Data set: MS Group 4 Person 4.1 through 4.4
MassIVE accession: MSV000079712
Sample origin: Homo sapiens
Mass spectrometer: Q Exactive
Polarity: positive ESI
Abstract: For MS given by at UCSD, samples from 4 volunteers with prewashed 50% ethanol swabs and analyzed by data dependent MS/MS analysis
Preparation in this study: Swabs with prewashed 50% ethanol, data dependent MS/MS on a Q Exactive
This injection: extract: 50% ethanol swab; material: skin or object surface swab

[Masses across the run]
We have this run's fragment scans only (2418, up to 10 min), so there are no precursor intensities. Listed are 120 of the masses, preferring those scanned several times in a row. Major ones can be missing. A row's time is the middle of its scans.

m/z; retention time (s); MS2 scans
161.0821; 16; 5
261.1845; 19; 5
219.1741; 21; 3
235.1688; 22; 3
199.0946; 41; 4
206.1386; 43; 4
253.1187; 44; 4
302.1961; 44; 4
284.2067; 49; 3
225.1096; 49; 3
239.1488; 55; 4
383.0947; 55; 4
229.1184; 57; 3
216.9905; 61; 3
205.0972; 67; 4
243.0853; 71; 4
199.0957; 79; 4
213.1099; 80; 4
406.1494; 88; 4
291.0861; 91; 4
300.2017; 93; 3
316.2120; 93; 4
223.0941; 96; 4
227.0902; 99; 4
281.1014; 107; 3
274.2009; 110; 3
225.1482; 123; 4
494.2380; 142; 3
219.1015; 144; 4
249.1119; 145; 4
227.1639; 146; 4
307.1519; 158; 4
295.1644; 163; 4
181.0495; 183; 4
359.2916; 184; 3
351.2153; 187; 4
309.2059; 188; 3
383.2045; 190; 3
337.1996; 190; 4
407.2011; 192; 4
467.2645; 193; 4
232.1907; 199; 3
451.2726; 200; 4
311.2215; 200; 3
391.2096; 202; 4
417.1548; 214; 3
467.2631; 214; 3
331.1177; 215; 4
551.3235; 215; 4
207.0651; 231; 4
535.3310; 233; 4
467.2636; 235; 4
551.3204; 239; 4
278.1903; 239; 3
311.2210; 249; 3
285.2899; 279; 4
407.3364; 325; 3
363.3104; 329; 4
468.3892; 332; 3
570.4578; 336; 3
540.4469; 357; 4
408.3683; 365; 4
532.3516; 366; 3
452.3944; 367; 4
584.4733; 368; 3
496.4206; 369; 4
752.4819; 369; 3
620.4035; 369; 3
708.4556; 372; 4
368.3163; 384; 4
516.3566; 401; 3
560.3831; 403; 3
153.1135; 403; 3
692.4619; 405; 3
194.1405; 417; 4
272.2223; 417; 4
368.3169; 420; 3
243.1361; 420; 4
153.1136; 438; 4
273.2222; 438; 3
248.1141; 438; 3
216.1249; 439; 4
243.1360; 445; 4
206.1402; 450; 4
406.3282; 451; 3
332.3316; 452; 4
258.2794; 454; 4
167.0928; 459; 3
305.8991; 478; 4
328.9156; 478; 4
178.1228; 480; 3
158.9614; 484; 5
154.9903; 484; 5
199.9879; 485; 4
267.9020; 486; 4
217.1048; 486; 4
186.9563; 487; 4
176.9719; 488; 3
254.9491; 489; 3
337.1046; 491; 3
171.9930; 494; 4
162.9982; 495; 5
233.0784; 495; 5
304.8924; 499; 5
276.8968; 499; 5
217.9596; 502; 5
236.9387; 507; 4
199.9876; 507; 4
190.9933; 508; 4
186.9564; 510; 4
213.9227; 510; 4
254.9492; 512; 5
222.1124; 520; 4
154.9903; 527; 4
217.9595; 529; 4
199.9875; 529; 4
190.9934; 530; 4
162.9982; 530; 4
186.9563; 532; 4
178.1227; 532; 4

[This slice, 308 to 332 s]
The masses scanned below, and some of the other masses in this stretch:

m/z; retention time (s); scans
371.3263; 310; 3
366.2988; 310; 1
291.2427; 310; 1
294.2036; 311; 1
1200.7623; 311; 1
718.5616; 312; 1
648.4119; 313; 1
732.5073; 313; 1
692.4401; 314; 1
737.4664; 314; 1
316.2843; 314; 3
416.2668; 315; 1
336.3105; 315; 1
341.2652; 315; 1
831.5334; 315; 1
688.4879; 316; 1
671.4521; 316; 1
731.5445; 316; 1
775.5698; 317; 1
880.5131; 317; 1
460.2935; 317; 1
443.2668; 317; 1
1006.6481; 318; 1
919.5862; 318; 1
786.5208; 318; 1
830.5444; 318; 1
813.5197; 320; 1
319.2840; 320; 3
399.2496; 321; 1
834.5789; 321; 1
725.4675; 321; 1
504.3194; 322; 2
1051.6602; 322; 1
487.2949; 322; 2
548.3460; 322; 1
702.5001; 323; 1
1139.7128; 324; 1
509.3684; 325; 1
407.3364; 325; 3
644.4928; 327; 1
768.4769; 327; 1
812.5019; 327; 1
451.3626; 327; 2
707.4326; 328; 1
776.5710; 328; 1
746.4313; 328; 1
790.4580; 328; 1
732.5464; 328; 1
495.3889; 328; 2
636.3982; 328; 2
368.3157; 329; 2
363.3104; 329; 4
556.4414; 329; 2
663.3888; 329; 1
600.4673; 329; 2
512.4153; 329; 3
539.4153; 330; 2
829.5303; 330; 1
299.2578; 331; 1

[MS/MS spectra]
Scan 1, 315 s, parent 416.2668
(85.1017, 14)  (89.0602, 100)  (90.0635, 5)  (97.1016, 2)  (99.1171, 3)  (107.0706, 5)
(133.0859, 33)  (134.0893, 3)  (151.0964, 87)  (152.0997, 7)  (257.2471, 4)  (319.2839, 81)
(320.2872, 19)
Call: Likely 2-[2-(2-dodecoxyethoxy)ethoxy]ethyl hydrogen sulfate, CCCCCCCCCCCCOCCOCCOCCOS(=O)(=O)O or a close isomer (C18H38O7S, [M+NH4]+). (p = 0.70). Likely class: Organic sulfuric acids and derivatives.
Annotated peaks:
- 85.1017 C6H13+
- 89.0602 C4H9O2+
- 107.0706 C4H11O3+
- 133.0859 C6H13O3+
- 151.0964 C6H15O4+
- 319.2839 C18H39O4+ loss of H3NO3S

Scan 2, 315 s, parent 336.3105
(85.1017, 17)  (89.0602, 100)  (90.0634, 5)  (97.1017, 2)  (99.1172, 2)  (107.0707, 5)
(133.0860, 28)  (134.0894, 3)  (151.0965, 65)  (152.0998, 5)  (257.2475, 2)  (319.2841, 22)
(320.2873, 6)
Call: Likely Triethylene Glycol Monododecyl Ether, CCCCCCCCCCCCOCCOCCOCCO or a close isomer (C18H38O4, [M+NH4]+). (p = 0.72). Likely class: Organooxygen compounds.
Annotated peaks:
- 85.1017 C6H13+
- 107.0707 C4H11O3+
- 151.0965 C6H15O4+ loss of C12H27N
- 319.2841 C18H39O4+ loss of NH3

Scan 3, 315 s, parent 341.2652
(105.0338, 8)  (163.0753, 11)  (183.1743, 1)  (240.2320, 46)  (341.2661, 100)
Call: Comes out with scan 2, and together they fit one molecule, C18H38O4, as [M+NH4]+ there and [M+Na]+ here. That would make the ion C18H38NaO4+.

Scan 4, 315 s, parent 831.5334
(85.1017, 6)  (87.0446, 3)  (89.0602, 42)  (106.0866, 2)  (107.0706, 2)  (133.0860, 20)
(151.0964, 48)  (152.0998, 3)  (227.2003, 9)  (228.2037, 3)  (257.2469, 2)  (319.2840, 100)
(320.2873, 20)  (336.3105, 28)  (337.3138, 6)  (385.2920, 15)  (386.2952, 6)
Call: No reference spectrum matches. Formula: undetermined. Low-mass fragments fit 151.0964 C6H15O4+, 133.0860 C6H13O3+, 89.0602 C4H9O2+, 85.1017 C6H13+. Often a marker: 133.0860 (polyethylene glycol unit), 89.0602 (polyethylene glycol unit); isomers are possible.

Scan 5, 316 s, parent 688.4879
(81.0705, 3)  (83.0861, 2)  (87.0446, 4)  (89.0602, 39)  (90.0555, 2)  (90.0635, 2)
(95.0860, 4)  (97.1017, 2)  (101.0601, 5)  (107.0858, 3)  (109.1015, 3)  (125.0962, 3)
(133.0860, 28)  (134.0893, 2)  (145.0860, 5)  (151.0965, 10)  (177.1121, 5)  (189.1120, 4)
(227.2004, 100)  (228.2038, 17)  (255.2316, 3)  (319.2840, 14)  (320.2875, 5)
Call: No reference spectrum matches. Formula: undetermined. Low-mass fragments fit 151.0965 C6H15O4+, 145.0860 C7H13O3+, 133.0860 C6H13O3+, 89.0602 C4H9O2+. Often a marker: 133.0860 (polyethylene glycol unit), 89.0602 (polyethylene glycol unit); isomers are possible.

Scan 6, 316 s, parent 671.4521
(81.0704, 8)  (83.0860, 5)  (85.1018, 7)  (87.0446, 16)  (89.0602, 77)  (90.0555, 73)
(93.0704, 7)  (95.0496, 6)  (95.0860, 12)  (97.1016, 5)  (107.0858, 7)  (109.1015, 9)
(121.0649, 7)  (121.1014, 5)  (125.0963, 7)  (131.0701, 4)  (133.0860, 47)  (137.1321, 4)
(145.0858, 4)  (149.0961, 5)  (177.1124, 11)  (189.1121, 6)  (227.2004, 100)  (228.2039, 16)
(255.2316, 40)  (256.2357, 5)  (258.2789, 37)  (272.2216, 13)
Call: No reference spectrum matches. Ranked ion formulas (unconfirmed): C32H69N2O8P2+ 0.13. Low-mass fragments fit 149.0961 C10H13O+, 133.0860 C6H13O3+, 125.0963 C8H13O+, 121.1014 C9H13+, 121.0649 C8H9O+, 109.1015 C8H13+, 107.0858 C8H11+, 95.0860 C7H11+, 95.0496 C6H7O+, 93.0704 C7H9+, 90.0555 C3H8NO2+, 89.0602 C4H9O2+, 87.0446 C4H7O2+, 85.1018 C6H13+, 83.0860 C6H11+, 81.0704 C6H9+. Often a marker: 133.0860 (polyethylene glycol unit), 89.0602 (polyethylene glycol unit); isomers are possible.

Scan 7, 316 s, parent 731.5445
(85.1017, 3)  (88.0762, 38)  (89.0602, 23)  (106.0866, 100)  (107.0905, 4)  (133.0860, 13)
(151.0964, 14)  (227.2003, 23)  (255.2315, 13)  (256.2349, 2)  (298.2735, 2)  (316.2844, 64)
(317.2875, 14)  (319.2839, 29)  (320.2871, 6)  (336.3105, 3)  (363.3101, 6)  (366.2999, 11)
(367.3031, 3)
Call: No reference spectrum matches. Formula: undetermined. Low-mass fragments fit 151.0964 C6H15O4+, 133.0860 C6H13O3+, 106.0866 C4H12NO2+, 89.0602 C4H9O2+, 88.0762 C4H10NO+. Often a marker: 89.0602 (polyethylene glycol unit); isomers are possible.

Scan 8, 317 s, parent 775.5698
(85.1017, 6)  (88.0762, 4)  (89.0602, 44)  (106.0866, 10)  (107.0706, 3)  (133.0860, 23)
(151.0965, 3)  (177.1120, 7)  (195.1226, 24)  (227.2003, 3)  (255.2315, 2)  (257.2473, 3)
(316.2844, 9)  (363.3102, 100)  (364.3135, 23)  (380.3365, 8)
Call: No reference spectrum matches. Formula: undetermined. Low-mass fragments fit 133.0860 C6H13O3+, 106.0866 C4H12NO2+, 89.0602 C4H9O2+, 85.1017 C6H13+. Often a marker: 133.0860 (polyethylene glycol unit), 89.0602 (polyethylene glycol unit); isomers are possible.

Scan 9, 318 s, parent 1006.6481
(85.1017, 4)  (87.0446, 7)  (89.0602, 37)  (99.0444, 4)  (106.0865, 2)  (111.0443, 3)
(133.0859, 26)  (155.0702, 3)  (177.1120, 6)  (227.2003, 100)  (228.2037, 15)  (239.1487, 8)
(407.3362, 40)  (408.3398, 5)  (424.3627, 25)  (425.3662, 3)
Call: Best ion formula, uncertain: C46H97NNaO20+. This ion alone may not settle the call. (p = 0.64).
Annotated peaks:
- 87.0446 C4H7O2+
- 89.0602 C4H9O2+
- 99.0444 C5H7O2+
- 133.0859 C6H13O3+
- 177.1120 C8H17O4+
- 227.2003 C14H27O2+
- 239.1487 C10H23O6+
- 407.3362 C22H47O6+

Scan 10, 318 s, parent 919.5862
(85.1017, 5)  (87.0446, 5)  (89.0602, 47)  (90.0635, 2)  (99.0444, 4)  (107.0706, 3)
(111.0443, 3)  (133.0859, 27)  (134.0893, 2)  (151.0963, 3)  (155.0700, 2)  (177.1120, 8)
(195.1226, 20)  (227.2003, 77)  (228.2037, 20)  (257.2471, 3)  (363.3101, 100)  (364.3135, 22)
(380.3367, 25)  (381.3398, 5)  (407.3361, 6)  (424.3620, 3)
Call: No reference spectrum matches. Formula: undetermined. Low-mass fragments fit 133.0859 C6H13O3+, 89.0602 C4H9O2+, 87.0446 C4H7O2+, 85.1017 C6H13+. Often a marker: 133.0859 (polyethylene glycol unit), 89.0602 (polyethylene glycol unit); isomers are possible.

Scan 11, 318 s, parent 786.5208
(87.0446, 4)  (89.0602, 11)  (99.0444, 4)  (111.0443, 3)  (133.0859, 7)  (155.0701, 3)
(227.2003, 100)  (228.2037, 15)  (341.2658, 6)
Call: Ion C38H76NO15+, likely [M+NH4]+ of C38H72O15; structure open. (p = 0.80).
Annotated peaks:
- 87.0446 C4H7O2+
- 89.0602 C4H9O2+
- 99.0444 C5H7O2+
- 133.0859 C6H13O3+
- 227.2003 C14H27O2+

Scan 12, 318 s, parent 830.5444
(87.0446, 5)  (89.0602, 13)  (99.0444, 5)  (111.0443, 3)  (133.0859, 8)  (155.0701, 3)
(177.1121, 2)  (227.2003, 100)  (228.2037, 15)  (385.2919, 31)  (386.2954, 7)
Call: Best ion formula, uncertain: C40H80NO16+. (p = 0.65).
Annotated peaks:
- 87.0446 C4H7O2+
- 89.0602 C4H9O2+
- 99.0444 C5H7O2+
- 133.0859 C6H13O3+
- 227.2003 C14H27O2+

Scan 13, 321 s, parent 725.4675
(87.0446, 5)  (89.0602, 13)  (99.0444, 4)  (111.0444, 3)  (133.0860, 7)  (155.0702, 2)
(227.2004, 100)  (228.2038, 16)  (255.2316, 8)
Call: Best ion formula, uncertain: C36H69O14+. (p = 0.65).
Annotated peaks:
- 87.0446 C4H7O2+
- 89.0602 C4H9O2+
- 99.0444 C5H7O2+
- 133.0860 C6H13O3+
- 227.2004 C14H27O2+
- 255.2316 C16H31O2+
Possible structures for C36H68O14 [M+H]+ (probability):
- CCCCCCCCCCCC(=O)OCCOCCOCCOCCOCCOCCOCCOCCOCCOC(=O)CCCCC(=O)O: 13%
- other: 87%

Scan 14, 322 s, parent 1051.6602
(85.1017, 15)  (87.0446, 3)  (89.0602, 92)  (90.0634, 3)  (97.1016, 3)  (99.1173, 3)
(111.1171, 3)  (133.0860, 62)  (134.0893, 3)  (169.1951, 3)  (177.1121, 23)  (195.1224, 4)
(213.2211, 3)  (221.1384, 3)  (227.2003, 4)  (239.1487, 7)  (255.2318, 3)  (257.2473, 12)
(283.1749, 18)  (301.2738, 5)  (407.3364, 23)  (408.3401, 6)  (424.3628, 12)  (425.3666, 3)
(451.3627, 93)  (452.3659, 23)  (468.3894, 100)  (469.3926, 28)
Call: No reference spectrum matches. Formula: undetermined. Low-mass fragments fit 133.0860 C6H13O3+, 89.0602 C4H9O2+, 85.1017 C6H13+. Often a marker: 133.0860 (polyethylene glycol unit), 89.0602 (polyethylene glycol unit); isomers are possible.

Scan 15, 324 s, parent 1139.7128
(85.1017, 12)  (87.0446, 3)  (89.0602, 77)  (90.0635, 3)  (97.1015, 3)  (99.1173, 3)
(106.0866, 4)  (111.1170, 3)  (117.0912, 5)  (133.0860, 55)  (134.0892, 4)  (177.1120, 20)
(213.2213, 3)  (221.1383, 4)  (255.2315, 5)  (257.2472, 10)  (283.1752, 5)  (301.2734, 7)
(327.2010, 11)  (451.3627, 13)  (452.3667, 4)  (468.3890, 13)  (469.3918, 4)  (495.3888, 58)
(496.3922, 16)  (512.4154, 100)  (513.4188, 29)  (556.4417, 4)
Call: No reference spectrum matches. Formula: undetermined. Low-mass fragments fit 133.0860 C6H13O3+, 117.0912 C6H13O2+, 89.0602 C4H9O2+, 85.1017 C6H13+. Often a marker: 133.0860 (polyethylene glycol unit), 89.0602 (polyethylene glycol unit); isomers are possible.

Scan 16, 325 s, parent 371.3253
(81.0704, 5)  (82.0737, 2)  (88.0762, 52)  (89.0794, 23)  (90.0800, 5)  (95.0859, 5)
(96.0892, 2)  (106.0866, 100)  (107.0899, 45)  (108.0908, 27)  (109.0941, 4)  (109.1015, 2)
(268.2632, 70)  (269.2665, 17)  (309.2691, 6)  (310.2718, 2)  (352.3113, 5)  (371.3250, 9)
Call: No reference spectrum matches. Formula: undetermined. Low-mass fragments fit 106.0866 C4H12NO2+, 88.0762 C4H10NO+.

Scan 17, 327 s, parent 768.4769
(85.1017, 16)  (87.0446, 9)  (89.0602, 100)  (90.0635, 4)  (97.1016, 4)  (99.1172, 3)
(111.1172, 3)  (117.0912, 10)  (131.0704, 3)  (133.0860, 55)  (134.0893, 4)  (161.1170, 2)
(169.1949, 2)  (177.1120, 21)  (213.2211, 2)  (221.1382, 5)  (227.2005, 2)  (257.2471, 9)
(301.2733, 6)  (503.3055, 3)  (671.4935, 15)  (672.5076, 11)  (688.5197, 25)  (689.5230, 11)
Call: Ion C34H74NO15S+, likely [M+NH4]+ of C34H70O15S; structure open. (p = 0.79).
Annotated peaks:
- 85.1017 C6H13+
- 87.0446 C4H7O2+
- 89.0602 C4H9O2+
- 117.0912 C6H13O2+
- 133.0860 C6H13O3+
- 177.1120 C8H17O4+
- 221.1382 C10H21O5+
- 257.2471 C16H33O2+
- 301.2733 C18H37O3+
- 671.4935 C34H71O12+ loss of H3NO3S
Possible structures for C34H70O15S [M+NH4]+ (probability):
- CCCCCCCCCCCCOCCOCCOCCOCCOCCOCCOCCOCCOCCOCCOCCOS(=O)(=O)O: 47%
- other: 53%

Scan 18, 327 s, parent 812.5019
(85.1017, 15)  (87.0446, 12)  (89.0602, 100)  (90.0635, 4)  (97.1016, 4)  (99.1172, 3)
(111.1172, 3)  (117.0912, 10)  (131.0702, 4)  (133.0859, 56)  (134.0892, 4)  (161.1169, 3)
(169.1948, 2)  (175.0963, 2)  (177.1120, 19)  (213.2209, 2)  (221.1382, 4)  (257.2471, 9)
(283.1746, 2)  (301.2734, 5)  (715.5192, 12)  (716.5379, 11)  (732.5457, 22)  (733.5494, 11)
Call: Tentatively CCCCCCCCCCCCOCCOCCOCCOCCOCCOCCOCCOCCOCCOCCOCCOCCOS(=O)(=O)O or a related isomer (C36H74O16S, [M+NH4]+). (p = 0.54).
Annotated peaks:
- 85.1017 C6H13+
- 87.0446 C4H7O2+
- 89.0602 C4H9O2+
- 97.1016 C7H13+
- 117.0912 C6H13O2+
- 133.0859 C6H13O3+
- 177.1120 C8H17O4+
- 221.1382 C10H21O5+
- 257.2471 C16H33O2+
- 301.2734 C18H37O3+
- 715.5192 C36H75O13+ loss of H3NO3S

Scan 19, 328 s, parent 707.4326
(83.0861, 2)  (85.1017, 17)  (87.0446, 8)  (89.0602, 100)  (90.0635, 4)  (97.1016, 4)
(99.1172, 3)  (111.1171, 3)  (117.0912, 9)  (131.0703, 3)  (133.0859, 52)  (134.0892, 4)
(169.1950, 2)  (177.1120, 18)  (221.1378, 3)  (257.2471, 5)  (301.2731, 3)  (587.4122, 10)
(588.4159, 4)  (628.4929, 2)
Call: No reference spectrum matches. Ranked ion formulas (unconfirmed): C34H63N2O13+ 0.28; C37H64NaO11+ 0.13. Low-mass fragments fit 133.0859 C6H13O3+, 117.0912 C6H13O2+, 89.0602 C4H9O2+, 87.0446 C4H7O2+, 85.1017 C6H13+. Often a marker: 133.0859 (polyethylene glycol unit), 89.0602 (polyethylene glycol unit); isomers are possible.

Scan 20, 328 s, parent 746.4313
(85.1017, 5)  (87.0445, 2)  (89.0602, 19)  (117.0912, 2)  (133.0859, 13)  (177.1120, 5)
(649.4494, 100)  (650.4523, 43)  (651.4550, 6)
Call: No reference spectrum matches. Formula: undetermined. Low-mass fragments fit 133.0859 C6H13O3+, 89.0602 C4H9O2+. Often a marker: 89.0602 (polyethylene glycol unit); isomers are possible.

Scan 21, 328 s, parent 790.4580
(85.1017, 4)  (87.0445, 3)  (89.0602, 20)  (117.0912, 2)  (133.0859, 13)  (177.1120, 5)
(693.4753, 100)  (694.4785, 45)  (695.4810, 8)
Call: Best ion formula, uncertain: C34H73NNaO15S+. This ion alone may not settle the call. (p = 0.77).
Annotated peaks:
- 85.1017 C6H13+
- 89.0602 C4H9O2+
- 133.0859 C6H13O3+
- 177.1120 C8H17O4+
- 693.4753 C34H70NaO12+ loss of H3NO3S

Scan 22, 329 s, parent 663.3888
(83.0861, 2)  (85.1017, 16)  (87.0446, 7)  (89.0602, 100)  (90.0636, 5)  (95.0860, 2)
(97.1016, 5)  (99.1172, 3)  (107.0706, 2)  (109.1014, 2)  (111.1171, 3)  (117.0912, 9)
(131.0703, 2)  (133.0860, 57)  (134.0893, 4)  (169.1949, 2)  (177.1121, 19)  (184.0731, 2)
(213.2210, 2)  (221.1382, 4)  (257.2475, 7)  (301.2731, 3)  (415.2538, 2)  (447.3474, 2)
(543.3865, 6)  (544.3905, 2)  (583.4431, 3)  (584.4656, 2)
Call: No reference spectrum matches. Ranked ion formulas (unconfirmed): C40H55O8+ 0.71. If right, neutral C40H54O8, [M+H]+. If C40H55O8+: assigned product ions: 257.2475 C16H33O2+, 117.0912 C6H13O2+, 97.1016 C7H13+, 87.0446 C4H7O2+, 85.1017 C6H13+.

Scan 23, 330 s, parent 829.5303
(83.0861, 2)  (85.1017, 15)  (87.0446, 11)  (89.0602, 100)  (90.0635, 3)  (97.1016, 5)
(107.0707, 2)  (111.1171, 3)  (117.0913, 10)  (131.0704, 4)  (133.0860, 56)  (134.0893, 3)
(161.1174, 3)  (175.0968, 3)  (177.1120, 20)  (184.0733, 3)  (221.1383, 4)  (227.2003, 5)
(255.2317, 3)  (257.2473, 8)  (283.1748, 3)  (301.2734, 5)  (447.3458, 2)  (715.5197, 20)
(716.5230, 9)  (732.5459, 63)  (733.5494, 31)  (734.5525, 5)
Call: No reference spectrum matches. Formula: undetermined. Low-mass fragments fit 133.0860 C6H13O3+, 117.0913 C6H13O2+, 89.0602 C4H9O2+, 87.0446 C4H7O2+, 85.1017 C6H13+. Often a marker: 133.0860 (polyethylene glycol unit), 89.0602 (polyethylene glycol unit); isomers are possible.

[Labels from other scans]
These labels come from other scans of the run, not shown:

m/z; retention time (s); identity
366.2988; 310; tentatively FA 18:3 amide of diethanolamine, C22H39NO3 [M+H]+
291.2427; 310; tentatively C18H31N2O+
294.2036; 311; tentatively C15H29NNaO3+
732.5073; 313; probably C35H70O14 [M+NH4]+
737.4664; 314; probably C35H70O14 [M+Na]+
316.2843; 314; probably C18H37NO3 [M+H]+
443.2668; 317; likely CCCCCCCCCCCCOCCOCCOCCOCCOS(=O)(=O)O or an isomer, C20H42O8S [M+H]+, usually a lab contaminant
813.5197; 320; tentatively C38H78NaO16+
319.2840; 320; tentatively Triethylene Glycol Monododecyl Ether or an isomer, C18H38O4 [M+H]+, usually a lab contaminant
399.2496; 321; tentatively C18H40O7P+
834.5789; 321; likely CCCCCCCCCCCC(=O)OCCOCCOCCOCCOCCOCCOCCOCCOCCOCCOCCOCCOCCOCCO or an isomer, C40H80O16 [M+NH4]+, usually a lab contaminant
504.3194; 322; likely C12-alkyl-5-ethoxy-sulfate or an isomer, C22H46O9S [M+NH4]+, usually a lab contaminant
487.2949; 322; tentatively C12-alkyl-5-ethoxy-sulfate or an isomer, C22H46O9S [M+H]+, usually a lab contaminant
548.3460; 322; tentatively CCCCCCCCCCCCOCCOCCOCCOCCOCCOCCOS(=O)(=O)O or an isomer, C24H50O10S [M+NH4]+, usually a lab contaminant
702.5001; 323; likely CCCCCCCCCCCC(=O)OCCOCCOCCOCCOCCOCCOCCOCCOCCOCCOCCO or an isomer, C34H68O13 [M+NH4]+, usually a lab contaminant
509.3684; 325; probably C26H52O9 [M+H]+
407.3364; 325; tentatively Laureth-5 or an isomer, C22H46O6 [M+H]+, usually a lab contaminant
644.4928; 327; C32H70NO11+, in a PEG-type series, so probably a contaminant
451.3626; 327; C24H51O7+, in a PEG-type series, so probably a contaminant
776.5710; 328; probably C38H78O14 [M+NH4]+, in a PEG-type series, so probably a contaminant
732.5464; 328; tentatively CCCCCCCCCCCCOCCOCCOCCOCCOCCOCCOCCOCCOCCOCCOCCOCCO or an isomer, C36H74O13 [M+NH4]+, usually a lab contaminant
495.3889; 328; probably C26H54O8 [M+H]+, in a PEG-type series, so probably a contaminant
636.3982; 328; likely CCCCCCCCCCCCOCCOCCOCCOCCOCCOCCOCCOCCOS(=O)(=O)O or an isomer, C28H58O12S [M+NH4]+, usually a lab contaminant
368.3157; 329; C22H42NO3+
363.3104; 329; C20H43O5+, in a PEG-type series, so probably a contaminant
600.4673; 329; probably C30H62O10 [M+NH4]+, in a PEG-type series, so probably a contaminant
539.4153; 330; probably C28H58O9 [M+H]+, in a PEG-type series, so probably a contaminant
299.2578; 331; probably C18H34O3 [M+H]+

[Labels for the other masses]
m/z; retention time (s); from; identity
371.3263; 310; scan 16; unassigned
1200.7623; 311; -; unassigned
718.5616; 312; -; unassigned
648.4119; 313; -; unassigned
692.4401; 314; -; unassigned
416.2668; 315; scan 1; likely 2-[2-(2-dodecoxyethoxy)ethoxy]ethyl hydrogen sulfate or an isomer, C18H38O7S [M+NH4]+, usually a lab contaminant
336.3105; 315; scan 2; likely Triethylene Glycol Monododecyl Ether or an isomer, C18H38O4 [M+NH4]+, usually a lab contaminant
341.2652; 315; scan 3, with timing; probably [M+Na]+ of the molecule that gives 336.3105 (likely Triethylene Glycol Monododecyl Ether or an isomer), usually a lab contaminant
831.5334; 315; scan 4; unassigned
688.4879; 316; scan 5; unassigned
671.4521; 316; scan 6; unassigned
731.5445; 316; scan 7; unassigned
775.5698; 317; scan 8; unassigned
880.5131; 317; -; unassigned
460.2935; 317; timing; probably [M+NH4]+ of the molecule that gives 443.2668 (likely CCCCCCCCCCCCOCCOCCOCCOCCOS(=O)(=O)O or an isomer), usually a lab contaminant
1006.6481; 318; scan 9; tentatively C46H97NNaO20+
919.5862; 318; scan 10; unassigned
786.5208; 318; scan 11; probably C38H72O15 [M+NH4]+
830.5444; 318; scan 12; tentatively C40H80NO16+
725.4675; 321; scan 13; tentatively C36H69O14+
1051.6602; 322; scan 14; unassigned
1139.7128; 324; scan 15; unassigned
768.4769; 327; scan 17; probably C34H70O15S [M+NH4]+, in a PEG-type series, so probably a contaminant
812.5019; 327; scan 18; tentatively CCCCCCCCCCCCOCCOCCOCCOCCOCCOCCOCCOCCOCCOCCOCCOCCOS(=O)(=O)O or an isomer, C36H74O16S [M+NH4]+, usually a lab contaminant
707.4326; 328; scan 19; unassigned
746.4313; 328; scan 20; unassigned
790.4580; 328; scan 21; tentatively C34H73NNaO15S+
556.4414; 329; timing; probably [M+NH4]+ of the molecule that gives 539.4153 (C28H58O9), in a PEG-type series, so probably a contaminant
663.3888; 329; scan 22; unassigned
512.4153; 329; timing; probably [M+NH4]+ of the molecule that gives 495.3889 (C26H54O8), in a PEG-type series, so probably a contaminant
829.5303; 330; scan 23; unassigned

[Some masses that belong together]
- At 315 s, 2 masses probably come from one molecule, likely Triethylene Glycol Monododecyl Ether or an isomer (C18H38O4), usually a lab contaminant: 336.3105 [M+NH4]+ and 341.2652 [M+Na]+.
- At 317 s, 2 masses probably come from one molecule, likely CCCCCCCCCCCCOCCOCCOCCOCCOS(=O)(=O)O or an isomer (C20H42O8S), usually a lab contaminant: 443.2668 [M+H]+ and 460.2935 [M+NH4]+.
- At 328 s, 2 masses probably come from one molecule, C26H54O8, in a PEG-type series, so probably a contaminant: 495.3889 [M+H]+ and 512.4153 [M+NH4]+.
- At 330 s, 2 masses probably come from one molecule, C28H58O9, in a PEG-type series, so probably a contaminant: 539.4153 [M+H]+ and 556.4414 [M+NH4]+.